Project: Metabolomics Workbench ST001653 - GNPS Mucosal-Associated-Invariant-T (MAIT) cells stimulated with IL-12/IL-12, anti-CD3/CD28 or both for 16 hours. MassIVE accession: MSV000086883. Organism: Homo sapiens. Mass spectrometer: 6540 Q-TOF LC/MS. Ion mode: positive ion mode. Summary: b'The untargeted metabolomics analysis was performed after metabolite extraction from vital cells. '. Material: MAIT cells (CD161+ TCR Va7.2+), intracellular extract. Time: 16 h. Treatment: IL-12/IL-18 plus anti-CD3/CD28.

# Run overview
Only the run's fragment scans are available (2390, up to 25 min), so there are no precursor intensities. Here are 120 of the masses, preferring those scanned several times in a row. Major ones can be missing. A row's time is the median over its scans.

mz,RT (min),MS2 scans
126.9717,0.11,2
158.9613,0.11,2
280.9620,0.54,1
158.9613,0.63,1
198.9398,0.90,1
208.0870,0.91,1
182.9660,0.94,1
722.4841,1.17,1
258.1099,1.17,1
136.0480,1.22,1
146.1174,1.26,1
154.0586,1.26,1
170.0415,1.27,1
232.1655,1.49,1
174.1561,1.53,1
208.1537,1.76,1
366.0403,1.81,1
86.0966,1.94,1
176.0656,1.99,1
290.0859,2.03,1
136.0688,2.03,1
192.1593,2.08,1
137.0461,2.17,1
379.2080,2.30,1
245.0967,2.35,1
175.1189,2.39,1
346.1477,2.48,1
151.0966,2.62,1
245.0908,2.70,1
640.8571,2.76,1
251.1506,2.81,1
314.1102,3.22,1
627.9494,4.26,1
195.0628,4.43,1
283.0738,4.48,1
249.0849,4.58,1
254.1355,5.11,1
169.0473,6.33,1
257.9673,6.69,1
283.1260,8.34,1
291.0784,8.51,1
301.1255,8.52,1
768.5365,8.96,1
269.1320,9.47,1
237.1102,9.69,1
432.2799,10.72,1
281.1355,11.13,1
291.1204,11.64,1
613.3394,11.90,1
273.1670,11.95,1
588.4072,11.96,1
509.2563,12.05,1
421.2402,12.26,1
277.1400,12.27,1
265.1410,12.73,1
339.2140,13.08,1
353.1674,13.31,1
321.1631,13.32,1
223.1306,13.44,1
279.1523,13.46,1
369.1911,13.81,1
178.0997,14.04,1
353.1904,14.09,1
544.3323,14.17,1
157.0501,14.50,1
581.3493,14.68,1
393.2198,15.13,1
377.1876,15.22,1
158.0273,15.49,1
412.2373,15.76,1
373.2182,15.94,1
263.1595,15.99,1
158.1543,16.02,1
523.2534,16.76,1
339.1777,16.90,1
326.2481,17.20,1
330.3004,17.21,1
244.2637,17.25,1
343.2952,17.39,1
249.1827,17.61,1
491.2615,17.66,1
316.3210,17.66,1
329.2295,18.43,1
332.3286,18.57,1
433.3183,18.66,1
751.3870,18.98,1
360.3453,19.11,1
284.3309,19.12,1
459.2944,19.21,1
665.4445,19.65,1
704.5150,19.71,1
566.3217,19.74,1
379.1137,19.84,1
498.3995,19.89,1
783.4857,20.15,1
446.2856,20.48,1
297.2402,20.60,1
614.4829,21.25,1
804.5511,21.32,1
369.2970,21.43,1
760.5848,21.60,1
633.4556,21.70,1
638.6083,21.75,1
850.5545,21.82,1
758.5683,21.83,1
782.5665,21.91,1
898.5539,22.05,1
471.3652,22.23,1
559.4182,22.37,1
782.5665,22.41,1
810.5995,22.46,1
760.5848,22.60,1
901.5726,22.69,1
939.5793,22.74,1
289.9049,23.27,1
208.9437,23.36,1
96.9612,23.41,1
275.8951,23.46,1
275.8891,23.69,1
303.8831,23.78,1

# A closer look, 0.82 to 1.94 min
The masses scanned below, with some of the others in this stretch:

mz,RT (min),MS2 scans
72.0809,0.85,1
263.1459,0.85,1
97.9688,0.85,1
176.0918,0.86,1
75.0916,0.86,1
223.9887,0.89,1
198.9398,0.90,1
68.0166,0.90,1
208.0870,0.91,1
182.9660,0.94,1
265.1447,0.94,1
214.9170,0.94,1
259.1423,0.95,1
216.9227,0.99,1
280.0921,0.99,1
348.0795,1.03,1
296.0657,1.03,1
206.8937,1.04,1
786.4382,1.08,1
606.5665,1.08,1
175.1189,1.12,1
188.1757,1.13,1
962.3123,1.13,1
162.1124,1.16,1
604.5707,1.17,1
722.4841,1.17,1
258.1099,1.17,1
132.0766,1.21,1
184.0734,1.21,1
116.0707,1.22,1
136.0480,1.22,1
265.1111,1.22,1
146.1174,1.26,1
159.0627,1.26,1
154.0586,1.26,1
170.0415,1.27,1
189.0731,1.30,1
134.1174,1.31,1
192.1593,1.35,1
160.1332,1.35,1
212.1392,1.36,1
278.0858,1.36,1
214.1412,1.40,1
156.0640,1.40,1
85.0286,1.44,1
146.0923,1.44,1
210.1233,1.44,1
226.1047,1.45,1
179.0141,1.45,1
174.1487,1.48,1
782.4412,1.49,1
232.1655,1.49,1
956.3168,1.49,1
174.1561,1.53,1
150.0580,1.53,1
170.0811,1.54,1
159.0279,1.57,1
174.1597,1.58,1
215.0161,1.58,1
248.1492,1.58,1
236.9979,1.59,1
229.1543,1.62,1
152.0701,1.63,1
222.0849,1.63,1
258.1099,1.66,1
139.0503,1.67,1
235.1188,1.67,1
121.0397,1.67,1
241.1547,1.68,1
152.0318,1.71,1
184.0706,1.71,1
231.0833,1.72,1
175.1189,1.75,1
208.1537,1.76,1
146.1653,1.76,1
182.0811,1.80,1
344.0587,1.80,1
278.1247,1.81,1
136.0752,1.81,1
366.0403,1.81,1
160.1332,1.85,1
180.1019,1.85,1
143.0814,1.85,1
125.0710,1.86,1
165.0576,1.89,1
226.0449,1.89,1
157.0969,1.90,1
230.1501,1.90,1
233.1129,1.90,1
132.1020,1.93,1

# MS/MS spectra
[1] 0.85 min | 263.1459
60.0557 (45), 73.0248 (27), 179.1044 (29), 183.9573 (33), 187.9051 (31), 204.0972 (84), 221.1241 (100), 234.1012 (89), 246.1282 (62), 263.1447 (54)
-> [M+H]+ of C8H18N6O4, probably Streptidine, NC(N)=NC1C(O)C(O)C(O)C(N=C(N)N)C1O. Some main peaks are unassigned, so the spectrum may be mixed.

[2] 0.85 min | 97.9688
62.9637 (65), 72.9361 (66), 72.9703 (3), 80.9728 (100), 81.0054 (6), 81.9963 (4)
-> Likely inorganic or metal-containing ion. A better scan would help confirm this.

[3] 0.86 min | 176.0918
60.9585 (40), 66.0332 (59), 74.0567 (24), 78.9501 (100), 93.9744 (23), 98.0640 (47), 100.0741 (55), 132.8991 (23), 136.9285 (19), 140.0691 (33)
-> Ion C7H14NO4+, likely [M+H]+ of C7H13NO4; structure open. Some main peaks are unassigned, so the spectrum may be mixed.

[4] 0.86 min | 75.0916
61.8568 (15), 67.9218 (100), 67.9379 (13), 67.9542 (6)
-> Ion C3H11N2+, likely [M+H]+ of C3H10N2; structure open. Some main peaks are unassigned, so the spectrum may be mixed.

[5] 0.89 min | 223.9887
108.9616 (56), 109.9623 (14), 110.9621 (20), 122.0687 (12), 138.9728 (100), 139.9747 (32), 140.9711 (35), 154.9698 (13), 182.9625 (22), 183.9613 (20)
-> Likely inorganic or metal-containing ion.

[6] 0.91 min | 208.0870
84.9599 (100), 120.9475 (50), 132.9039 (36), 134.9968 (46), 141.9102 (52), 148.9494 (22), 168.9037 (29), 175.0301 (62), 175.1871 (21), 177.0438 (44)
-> Mass differences fit CH5N to 177.0438. Formula: undetermined. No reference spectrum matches.

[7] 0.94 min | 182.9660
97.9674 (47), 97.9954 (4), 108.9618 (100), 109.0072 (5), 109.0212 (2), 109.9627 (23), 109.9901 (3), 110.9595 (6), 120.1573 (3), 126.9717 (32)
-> Likely inorganic or metal-containing ion.

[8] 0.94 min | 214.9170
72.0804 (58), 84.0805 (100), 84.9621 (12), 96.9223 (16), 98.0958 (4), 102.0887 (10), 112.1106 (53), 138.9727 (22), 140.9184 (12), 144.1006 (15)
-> Formula: undetermined. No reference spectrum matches.

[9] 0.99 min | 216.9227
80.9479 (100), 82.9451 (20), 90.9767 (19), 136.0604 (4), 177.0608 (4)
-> Probably not a sample metabolite as such: salt cluster ion, C2O2ClF3Na3+.

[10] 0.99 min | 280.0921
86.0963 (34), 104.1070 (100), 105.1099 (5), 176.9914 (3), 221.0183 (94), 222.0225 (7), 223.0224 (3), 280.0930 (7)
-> Level 2: Glycero-3-phosphocholine | C8H20NO6P | [M+Na]+ | C[N+](C)(C)CCOP(=O)([O-])OCC(O)CO.
Assigned peaks: m/z 86.0963 C5H12N+ loss of C3H8NaO6P | m/z 104.1070 C5H14NO+ choline | m/z 176.9914 C3H7NaO5P+ loss of C5H13NO | m/z 221.0183 C5H11NaO6P+ loss of C3H9N | m/z 280.0930 C8H20NNaO6P+ precursor

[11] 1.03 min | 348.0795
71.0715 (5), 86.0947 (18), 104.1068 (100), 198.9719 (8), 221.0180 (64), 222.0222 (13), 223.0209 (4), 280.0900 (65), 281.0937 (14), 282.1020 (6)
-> By mass alone: 104.1068 C5H14NO+. Often a marker: 104.1068 (choline); isomers are possible. Ranked ion formulas (unconfirmed): C19H14N3O2S+ 0.33. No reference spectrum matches.

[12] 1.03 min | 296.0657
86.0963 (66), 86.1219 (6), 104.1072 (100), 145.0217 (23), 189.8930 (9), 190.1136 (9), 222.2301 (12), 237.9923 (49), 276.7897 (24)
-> [M+K]+ of C8H20NO6P; best candidate, uncertain: Glycero-3-phosphocholine, C[N+](C)(C)CCOP(=O)([O-])OCC(O)CO.
Assigned peaks: m/z 86.0963 C5H12N+ | m/z 104.1072 C5H14NO+ loss of C3H6KO5P
Candidates for C8H20NO6P [M+K]+, with the chance of each: Glycero-3-phosphocholine, C[N+](C)(C)CCOP(=O)([O-])OCC(O)CO, p=0.69 | none of these, p=0.31

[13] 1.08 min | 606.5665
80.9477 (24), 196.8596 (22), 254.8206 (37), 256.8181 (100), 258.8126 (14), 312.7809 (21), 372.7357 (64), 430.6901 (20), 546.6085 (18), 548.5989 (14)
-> Likely inorganic or metal-containing ion.

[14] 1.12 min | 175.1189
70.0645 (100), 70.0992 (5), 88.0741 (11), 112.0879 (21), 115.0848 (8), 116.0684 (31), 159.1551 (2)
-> [M+H]+ of C6H14N4O2; best candidate, uncertain: Arginine, NC(N)=NCCCC(N)C(=O)O. Class: Carboxylic acids and derivatives. A better scan would help confirm this.
Assigned peaks: m/z 70.0645 C4H8N+ loss of C2H7N3O2 | m/z 112.0879 C5H10N3+ loss of CH5NO2
Candidates for C6H14N4O2 [M+H]+, with the chance of each: Arginine, NC(N)=NCCCC(N)C(=O)O, p=0.65 | none of these, p=0.35

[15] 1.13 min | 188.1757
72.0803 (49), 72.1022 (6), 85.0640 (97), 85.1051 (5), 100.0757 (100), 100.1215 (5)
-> [M+H]+ of C9H21N3O; best candidate, uncertain: N1-Acetylspermidine, CC(=O)NCCCNCCCCN.
Assigned peaks: m/z 72.0803 C4H10N+ loss of C5H12N2O | m/z 85.0640 C5H9O+ loss of C4H13N3 | m/z 100.0757 C5H10NO+ loss of C4H12N2
Candidates for C9H21N3O [M+H]+, with the chance of each: N1-Acetylspermidine, CC(=O)NCCCNCCCCN, p=0.53 | 5-amino-N-(4-aminobutyl)pentanamide, NCCCCNC(=O)CCCCN, p=0.22 | none of these, p=0.25

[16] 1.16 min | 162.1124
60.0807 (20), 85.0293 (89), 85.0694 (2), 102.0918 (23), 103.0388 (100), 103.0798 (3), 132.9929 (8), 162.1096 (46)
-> The ion is C7H16NO3+. Class: Organonitrogen compounds.
Assigned peaks: m/z 60.0807 C3H10N+ loss of C4H6O3 | m/z 85.0293 C4H5O2+ | m/z 102.0918 C5H12NO+ loss of C2H4O2 | m/z 103.0388 C4H7O3+ loss of C3H9N

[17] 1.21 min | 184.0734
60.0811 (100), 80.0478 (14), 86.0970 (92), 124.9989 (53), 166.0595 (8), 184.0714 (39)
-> Best structure, with high confidence: Phosphocholine, C[N+](C)(C)CCOP(=O)([O-])O (C5H15NO4P, [M]+).
Assigned peaks: m/z 60.0811 C3H10N+ protonated trimethylamine | m/z 86.0970 C5H12N+ loss of H3PO4 | m/z 124.9989 C2H6O4P+ loss of C3H9N | m/z 184.0714 C5H15NO4P+ precursor
Candidates for C5H14NO4P [M]+, with the chance of each: Phosphocholine, C[N+](C)(C)CCOP(=O)([O-])O, p=0.93 | none of these, p=0.07

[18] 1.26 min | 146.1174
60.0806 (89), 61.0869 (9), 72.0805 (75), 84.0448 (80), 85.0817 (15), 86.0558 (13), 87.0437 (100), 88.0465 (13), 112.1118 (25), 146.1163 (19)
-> The ion is C7H16NO2+.
Assigned peaks: m/z 60.0806 C3H10N+ loss of C4H6O2 | m/z 72.0805 C4H10N+ loss of C3H6O2 | m/z 84.0448 C4H6NO+ | m/z 87.0437 C4H7O2+ loss of C3H9N | m/z 146.1163 C7H16NO2+ precursor

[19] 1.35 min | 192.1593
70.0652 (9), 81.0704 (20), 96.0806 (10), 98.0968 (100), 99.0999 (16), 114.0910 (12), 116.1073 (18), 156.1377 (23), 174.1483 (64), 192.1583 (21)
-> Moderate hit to Triisopropanolamine, CC(O)CN(CC(C)O)CC(C)O; C9H21NO3 as [M+H]+. The formula is firmer than the structure.
Assigned peaks: m/z 70.0652 C4H8N+ | m/z 81.0704 C6H9+ | m/z 96.0806 C6H10N+ | m/z 98.0968 C6H12N+ | m/z 114.0910 C6H12NO+ | m/z 116.1073 C6H14NO+ loss of C3H8O2 | m/z 156.1377 C9H18NO+ loss of 2 H2O | m/z 174.1483 C9H20NO2+ loss of H2O | m/z 192.1583 C9H22NO3+ precursor

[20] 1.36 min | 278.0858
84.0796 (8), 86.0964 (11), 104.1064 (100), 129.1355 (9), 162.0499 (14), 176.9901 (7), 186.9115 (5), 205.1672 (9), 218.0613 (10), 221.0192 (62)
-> By mass alone: 104.1064 C5H14NO+, 86.0964 C5H12N+. Often a marker: 104.1064 (choline); isomers are possible. Formula: undetermined. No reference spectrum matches.

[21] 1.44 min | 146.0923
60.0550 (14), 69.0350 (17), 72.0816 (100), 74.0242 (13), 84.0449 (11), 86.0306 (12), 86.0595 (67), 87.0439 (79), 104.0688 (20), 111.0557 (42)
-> Ion C5H12N3O2+, likely [M+H]+ of C5H11N3O2; structure open.
Assigned peaks: m/z 72.0816 C4H10N+ loss of CH2N2O2 | m/z 74.0242 C2H4NO2+ loss of C3H8N2 | m/z 84.0449 C4H6NO+ loss of CH6N2O | m/z 86.0595 C4H8NO+ loss of CH4N2O | m/z 87.0439 C4H7O2+ loss of CH5N3 | m/z 111.0557 C5H7N2O+ loss of H2O + NH3
Candidates for C5H11N3O2 [M+H]+, with the chance of each: 4-guanidinobutanoic acid, NC(N)=NCCCC(=O)O, p=0.42 | 4-(hydrazinylmethylideneamino)butanoic acid, NN=CNCCCC(=O)O, p=0.09 | none of these, p=0.49

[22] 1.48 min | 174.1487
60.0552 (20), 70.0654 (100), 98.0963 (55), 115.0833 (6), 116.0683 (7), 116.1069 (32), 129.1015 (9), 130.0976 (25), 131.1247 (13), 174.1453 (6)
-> The ion is C9H20NO2+.
Assigned peaks: m/z 70.0654 C4H8N+ loss of C5H12O2 | m/z 98.0963 C6H12N+ loss of C3H8O2 | m/z 116.1069 C6H14NO+ loss of C3H6O

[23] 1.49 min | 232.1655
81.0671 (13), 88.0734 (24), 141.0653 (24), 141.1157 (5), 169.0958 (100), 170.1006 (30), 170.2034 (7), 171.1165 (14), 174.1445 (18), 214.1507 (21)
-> Formula: undetermined. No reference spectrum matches.

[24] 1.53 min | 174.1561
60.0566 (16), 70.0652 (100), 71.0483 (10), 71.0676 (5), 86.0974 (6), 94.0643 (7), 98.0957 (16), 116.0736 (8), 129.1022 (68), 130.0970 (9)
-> Formula: undetermined. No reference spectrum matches.

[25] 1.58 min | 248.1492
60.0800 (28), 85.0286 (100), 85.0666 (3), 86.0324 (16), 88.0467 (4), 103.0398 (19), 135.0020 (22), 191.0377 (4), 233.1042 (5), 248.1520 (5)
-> Level 3: CAR 4:0;O | C11H21NO5 | [M+H]+.
Assigned peaks: m/z 60.0800 C3H10N+ loss of C8H12O5 | m/z 85.0286 C4H5O2+ loss of C7H17NO3 | m/z 103.0398 C4H7O3+ loss of C7H15NO2 | m/z 248.1520 C11H22NO5+ precursor

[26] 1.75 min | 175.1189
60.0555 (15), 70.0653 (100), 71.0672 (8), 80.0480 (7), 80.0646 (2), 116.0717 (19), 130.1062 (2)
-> Ion C6H15N4O2+, likely [M+H]+ of C6H14N4O2; structure open. Class: Carboxylic acids and derivatives.
Assigned peaks: m/z 70.0653 C4H8N+ loss of C2H7N3O2
Candidates for C6H14N4O2 [M+H]+, with the chance of each: Arginine, NC(N)=NCCCC(N)C(=O)O, p=0.38 | none of these, p=0.62

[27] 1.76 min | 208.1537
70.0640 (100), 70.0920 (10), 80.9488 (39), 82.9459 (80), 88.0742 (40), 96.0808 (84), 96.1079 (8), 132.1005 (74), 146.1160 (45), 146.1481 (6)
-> Ion C9H22NO4+, likely [M+H]+ of C9H21NO4; structure open.

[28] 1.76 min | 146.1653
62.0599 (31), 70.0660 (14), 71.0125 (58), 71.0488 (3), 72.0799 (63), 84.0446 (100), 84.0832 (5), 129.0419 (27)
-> Best ion formula, uncertain: C7H20N3+. Some main peaks are unassigned, so the spectrum may be mixed.

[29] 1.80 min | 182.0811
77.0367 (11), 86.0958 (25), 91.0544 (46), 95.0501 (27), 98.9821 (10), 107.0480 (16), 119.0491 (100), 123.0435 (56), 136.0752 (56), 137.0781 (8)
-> Level 3: C9H11NO3 | [M+H]+ | Tyrosine or isomer | NC(Cc1ccc(O)cc1)C(=O)O.
Assigned peaks: m/z 91.0544 C7H7+ loss of C2H5NO3 | m/z 95.0501 C6H7O+ loss of C3H5NO2 | m/z 119.0491 C8H7O+ loss of CH5NO2 | m/z 123.0435 C7H7O2+ loss of C2H5NO | m/z 136.0752 C8H10NO+ loss of CH2O2

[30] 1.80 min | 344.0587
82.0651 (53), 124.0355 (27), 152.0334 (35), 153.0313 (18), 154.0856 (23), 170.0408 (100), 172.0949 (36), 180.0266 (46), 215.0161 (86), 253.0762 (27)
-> Mass differences fit C5H7NO3 to 215.0161. By mass alone: 82.0651 C5H8N+. Formula: undetermined. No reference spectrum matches.

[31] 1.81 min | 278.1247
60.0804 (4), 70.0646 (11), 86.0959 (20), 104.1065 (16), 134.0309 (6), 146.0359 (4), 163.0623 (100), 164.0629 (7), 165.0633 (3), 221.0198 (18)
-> [M+H]+ of C12H15N5O3, probably Queuine, Nc1nc2[nH]cc(CNC3C=CC(O)C3O)c2c(=O)[nH]1.
Assigned peaks: m/z 60.0804 C3H10N+ | m/z 70.0646 C4H8N+ | m/z 86.0959 C5H12N+ loss of C7H4N4O3 | m/z 163.0623 C7H7N4O+ loss of C5H9NO2
Candidates for C12H15N5O3 [M+H]+, with the chance of each: Queuine, Nc1nc2[nH]cc(CNC3C=CC(O)C3O)c2c(=O)[nH]1, p=0.76 | none of these, p=0.24

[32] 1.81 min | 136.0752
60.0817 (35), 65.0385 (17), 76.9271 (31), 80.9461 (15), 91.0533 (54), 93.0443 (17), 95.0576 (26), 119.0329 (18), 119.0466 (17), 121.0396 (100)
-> The ion is C8H10NO+. May be an in-source fragment. Some main peaks are unassigned, so the spectrum may be mixed.

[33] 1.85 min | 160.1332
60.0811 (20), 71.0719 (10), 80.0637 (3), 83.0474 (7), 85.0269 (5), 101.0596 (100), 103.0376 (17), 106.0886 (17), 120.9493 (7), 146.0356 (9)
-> The ion is C8H18NO2+. A better scan would help confirm this.
Assigned peaks: m/z 60.0811 C3H10N+ loss of C5H8O2 | m/z 101.0596 C5H9O2+ loss of C3H9N

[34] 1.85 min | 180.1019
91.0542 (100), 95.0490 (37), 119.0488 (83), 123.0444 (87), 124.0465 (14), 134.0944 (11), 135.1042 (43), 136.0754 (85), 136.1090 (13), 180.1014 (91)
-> Ion C10H14NO2+, likely [M+H]+ of C10H13NO2; structure open.
Assigned peaks: m/z 91.0542 C7H7+ loss of C3H7NO2 | m/z 95.0490 C6H7O+ loss of C4H7NO | m/z 119.0488 C8H7O+ loss of C2H7NO | m/z 123.0444 C7H7O2+ loss of C3H7N | m/z 135.1042 C9H13N+• | m/z 136.0754 C8H10NO+ loss of C2H4O | m/z 180.1014 C10H14NO2+ precursor

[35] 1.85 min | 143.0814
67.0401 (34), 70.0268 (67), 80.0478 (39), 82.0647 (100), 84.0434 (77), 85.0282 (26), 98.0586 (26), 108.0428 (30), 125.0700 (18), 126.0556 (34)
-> The ion is C6H11N2O2+. A better scan would help confirm this.

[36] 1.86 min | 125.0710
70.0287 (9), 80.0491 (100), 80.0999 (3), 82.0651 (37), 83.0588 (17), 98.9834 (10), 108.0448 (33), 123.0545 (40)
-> The ion is C6H9N2O+.
Assigned peaks: m/z 70.0287 C3H4NO+ loss of C3H5N | m/z 80.0491 C5H6N+ loss of CH3NO | m/z 82.0651 C5H8N+ loss of HNCO | m/z 108.0448 C6H6NO+ loss of NH3

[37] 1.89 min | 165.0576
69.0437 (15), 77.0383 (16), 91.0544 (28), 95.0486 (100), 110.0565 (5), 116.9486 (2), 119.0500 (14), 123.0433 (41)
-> Formula: undetermined. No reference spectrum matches.

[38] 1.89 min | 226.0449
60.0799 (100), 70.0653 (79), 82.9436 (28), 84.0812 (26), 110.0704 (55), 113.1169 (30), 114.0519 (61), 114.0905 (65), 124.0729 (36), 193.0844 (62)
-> Formula: undetermined. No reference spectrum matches.

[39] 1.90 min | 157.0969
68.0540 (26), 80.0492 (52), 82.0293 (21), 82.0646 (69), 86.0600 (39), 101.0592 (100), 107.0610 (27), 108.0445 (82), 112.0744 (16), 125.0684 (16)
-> Ion C7H13N2O2+, likely [M+H]+ of C7H12N2O2; structure open.
Assigned peaks: m/z 80.0492 C5H6N+ loss of C2H7NO2 | m/z 82.0293 C4H4NO+ loss of C3H9NO | m/z 82.0646 C5H8N+ loss of C2H5NO2 | m/z 86.0600 C4H8NO+ loss of C3H5NO | m/z 101.0592 C5H9O2+ loss of C2H4N2 | m/z 107.0610 C6H7N2+ | m/z 108.0445 C6H6NO+
Candidates for C7H12N2O2 [M+H]+, with the chance of each: 3-methoxy-1,2,3,4-tetrahydropyridine-4-carboxamide, COC1CNC=CC1C(N)=O, p=0.05 | 3-amino-2-imino-4-methoxycyclohexan-1-one, COC1CCC(=O)C(=N)C1N, p=0.05 | methyl 6-amino-2,3,4,5-tetrahydropyridine-4-carboxylate, COC(=O)C1CCN=C(N)C1, p=0.03 | none of these, p=0.87

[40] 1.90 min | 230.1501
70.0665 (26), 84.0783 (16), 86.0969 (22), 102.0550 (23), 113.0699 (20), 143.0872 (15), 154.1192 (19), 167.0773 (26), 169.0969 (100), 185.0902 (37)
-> Best ion formula, uncertain: C10H20N3O3+.

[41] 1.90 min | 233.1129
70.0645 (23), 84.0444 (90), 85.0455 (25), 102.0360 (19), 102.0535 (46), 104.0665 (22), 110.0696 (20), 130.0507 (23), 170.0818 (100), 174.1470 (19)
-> Tentatively gamma-Glutamyl-2-aminobutyric acid, CCC(NC(=O)CCC(N)C(=O)O)C(=O)O or a related isomer (C9H16N2O5, [M+H]+). Class: Carboxylic acids and derivatives.
Assigned peaks: m/z 70.0645 C4H8N+ loss of C5H9NO5 | m/z 84.0444 C4H6NO+ loss of C5H11NO4 | m/z 130.0507 C5H8NO3+ loss of C4H9NO2 | m/z 170.0818 C8H12NO3+ loss of CH5NO2
Candidates for C9H16N2O5 [M+H]+, with the chance of each: gamma-Glutamyl-2-aminobutyric acid, CCC(NC(=O)CCC(N)C(=O)O)C(=O)O, p=0.18 | none of these, p=0.82

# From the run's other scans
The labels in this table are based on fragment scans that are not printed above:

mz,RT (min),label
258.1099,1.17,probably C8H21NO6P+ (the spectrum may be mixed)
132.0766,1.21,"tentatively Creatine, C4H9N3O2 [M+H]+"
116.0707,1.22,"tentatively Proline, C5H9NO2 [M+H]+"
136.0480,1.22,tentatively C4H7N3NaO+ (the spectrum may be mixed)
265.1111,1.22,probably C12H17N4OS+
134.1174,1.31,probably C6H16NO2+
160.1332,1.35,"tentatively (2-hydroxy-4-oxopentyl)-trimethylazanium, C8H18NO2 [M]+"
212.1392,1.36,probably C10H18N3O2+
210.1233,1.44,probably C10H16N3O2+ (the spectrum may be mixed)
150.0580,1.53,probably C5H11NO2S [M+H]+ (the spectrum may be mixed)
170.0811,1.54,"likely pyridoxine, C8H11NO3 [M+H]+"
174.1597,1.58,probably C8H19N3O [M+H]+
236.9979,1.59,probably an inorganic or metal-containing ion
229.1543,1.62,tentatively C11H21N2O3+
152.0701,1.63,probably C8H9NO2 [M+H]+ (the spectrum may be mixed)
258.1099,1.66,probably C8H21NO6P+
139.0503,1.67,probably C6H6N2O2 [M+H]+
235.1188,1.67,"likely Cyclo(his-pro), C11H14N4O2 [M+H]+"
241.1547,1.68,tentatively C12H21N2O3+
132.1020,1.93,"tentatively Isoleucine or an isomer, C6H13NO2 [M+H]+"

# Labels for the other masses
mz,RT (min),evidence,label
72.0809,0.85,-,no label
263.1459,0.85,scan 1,"likely Streptidine, C8H18N6O4 [M+H]+ (the spectrum may be mixed)"
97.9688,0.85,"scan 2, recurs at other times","probably an inorganic or metal-containing ion (perhaps background, or a peak's tail)"
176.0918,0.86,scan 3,probably C7H13NO4 [M+H]+ (the spectrum may be mixed)
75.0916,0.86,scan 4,probably C3H10N2 [M+H]+ (the spectrum may be mixed)
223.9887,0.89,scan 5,probably an inorganic or metal-containing ion
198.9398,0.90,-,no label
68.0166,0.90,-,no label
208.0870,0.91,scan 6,no label
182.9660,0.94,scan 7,probably an inorganic or metal-containing ion
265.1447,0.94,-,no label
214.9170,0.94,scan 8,no label
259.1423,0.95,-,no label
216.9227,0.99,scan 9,probably a salt cluster ion
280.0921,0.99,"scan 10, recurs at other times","putatively Glycero-3-phosphocholine, C8H20NO6P [M+Na]+ (perhaps background, or a peak's tail)"
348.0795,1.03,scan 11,no label
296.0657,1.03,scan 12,"tentatively Glycero-3-phosphocholine, C8H20NO6P [M+K]+"
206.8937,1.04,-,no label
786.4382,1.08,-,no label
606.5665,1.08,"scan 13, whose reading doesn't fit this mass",no label
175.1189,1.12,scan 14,"tentatively Arginine, C6H14N4O2 [M+H]+"
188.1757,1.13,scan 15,"tentatively N1-Acetylspermidine, C9H21N3O [M+H]+"
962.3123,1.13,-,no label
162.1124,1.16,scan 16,C7H16NO3+
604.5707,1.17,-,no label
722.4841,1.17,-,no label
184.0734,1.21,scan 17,"Phosphocholine, C5H15NO4P [M]+"
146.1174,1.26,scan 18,C7H16NO2+
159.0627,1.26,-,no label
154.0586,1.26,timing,probably [M+Na]+ of the molecule that gives 132.0766 (tentatively Creatine)
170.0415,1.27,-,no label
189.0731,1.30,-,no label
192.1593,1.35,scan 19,"tentatively Triisopropanolamine or an isomer, C9H21NO3 [M+H]+, usually a lab contaminant"
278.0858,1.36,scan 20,no label
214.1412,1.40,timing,"probably [M+Na]+ of the molecule that gives 192.1593 (tentatively Triisopropanolamine or an isomer), usually a lab contaminant"
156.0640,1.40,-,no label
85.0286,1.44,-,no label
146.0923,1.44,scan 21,probably C5H11N3O2 [M+H]+
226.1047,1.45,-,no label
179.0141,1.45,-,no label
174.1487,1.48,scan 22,C9H20NO2+
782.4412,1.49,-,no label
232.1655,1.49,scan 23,no label
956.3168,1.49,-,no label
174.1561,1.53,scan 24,no label
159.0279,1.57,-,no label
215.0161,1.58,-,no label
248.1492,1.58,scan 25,"CAR 4:0;O, C11H21NO5 [M+H]+"
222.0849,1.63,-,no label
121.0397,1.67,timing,probably [M+H-H2O]+ of the molecule that gives 139.0503 (C6H6N2O2)
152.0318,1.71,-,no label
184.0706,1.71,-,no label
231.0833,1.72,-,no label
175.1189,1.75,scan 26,probably C6H14N4O2 [M+H]+
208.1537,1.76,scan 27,probably C9H21NO4 [M+H]+
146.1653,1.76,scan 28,tentatively C7H20N3+ (the spectrum may be mixed)
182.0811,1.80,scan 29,"tentatively Tyrosine or an isomer, C9H11NO3 [M+H]+"
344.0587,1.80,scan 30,no label
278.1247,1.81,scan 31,"likely Queuine, C12H15N5O3 [M+H]+"
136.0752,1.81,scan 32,probably C8H10NO+ (the spectrum may be mixed)
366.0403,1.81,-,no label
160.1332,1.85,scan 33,probably C8H18NO2+
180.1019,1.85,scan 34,probably C10H13NO2 [M+H]+
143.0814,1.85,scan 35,probably C6H11N2O2+
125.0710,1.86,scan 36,C6H9N2O+
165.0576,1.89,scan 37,no label
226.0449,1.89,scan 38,no label
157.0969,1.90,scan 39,probably C7H12N2O2 [M+H]+
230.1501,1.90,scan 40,tentatively C10H20N3O3+
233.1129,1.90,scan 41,"tentatively gamma-Glutamyl-2-aminobutyric acid or an isomer, C9H16N2O5 [M+H]+"

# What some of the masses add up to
- At 1.21 min, 2 masses probably come from one molecule, tentatively Creatine (C4H9N3O2): 132.0766 [M+H]+ and 154.0586 [M+Na]+.
- At 1.35 min, 2 masses probably come from one molecule, tentatively Triisopropanolamine or an isomer (C9H21NO3), usually a lab contaminant: 192.1593 [M+H]+ and 214.1412 [M+Na]+.
- At 1.67 min, 2 masses probably come from one molecule, C6H6N2O2: 139.0503 [M+H]+ and 121.0397 [M+H-H2O]+.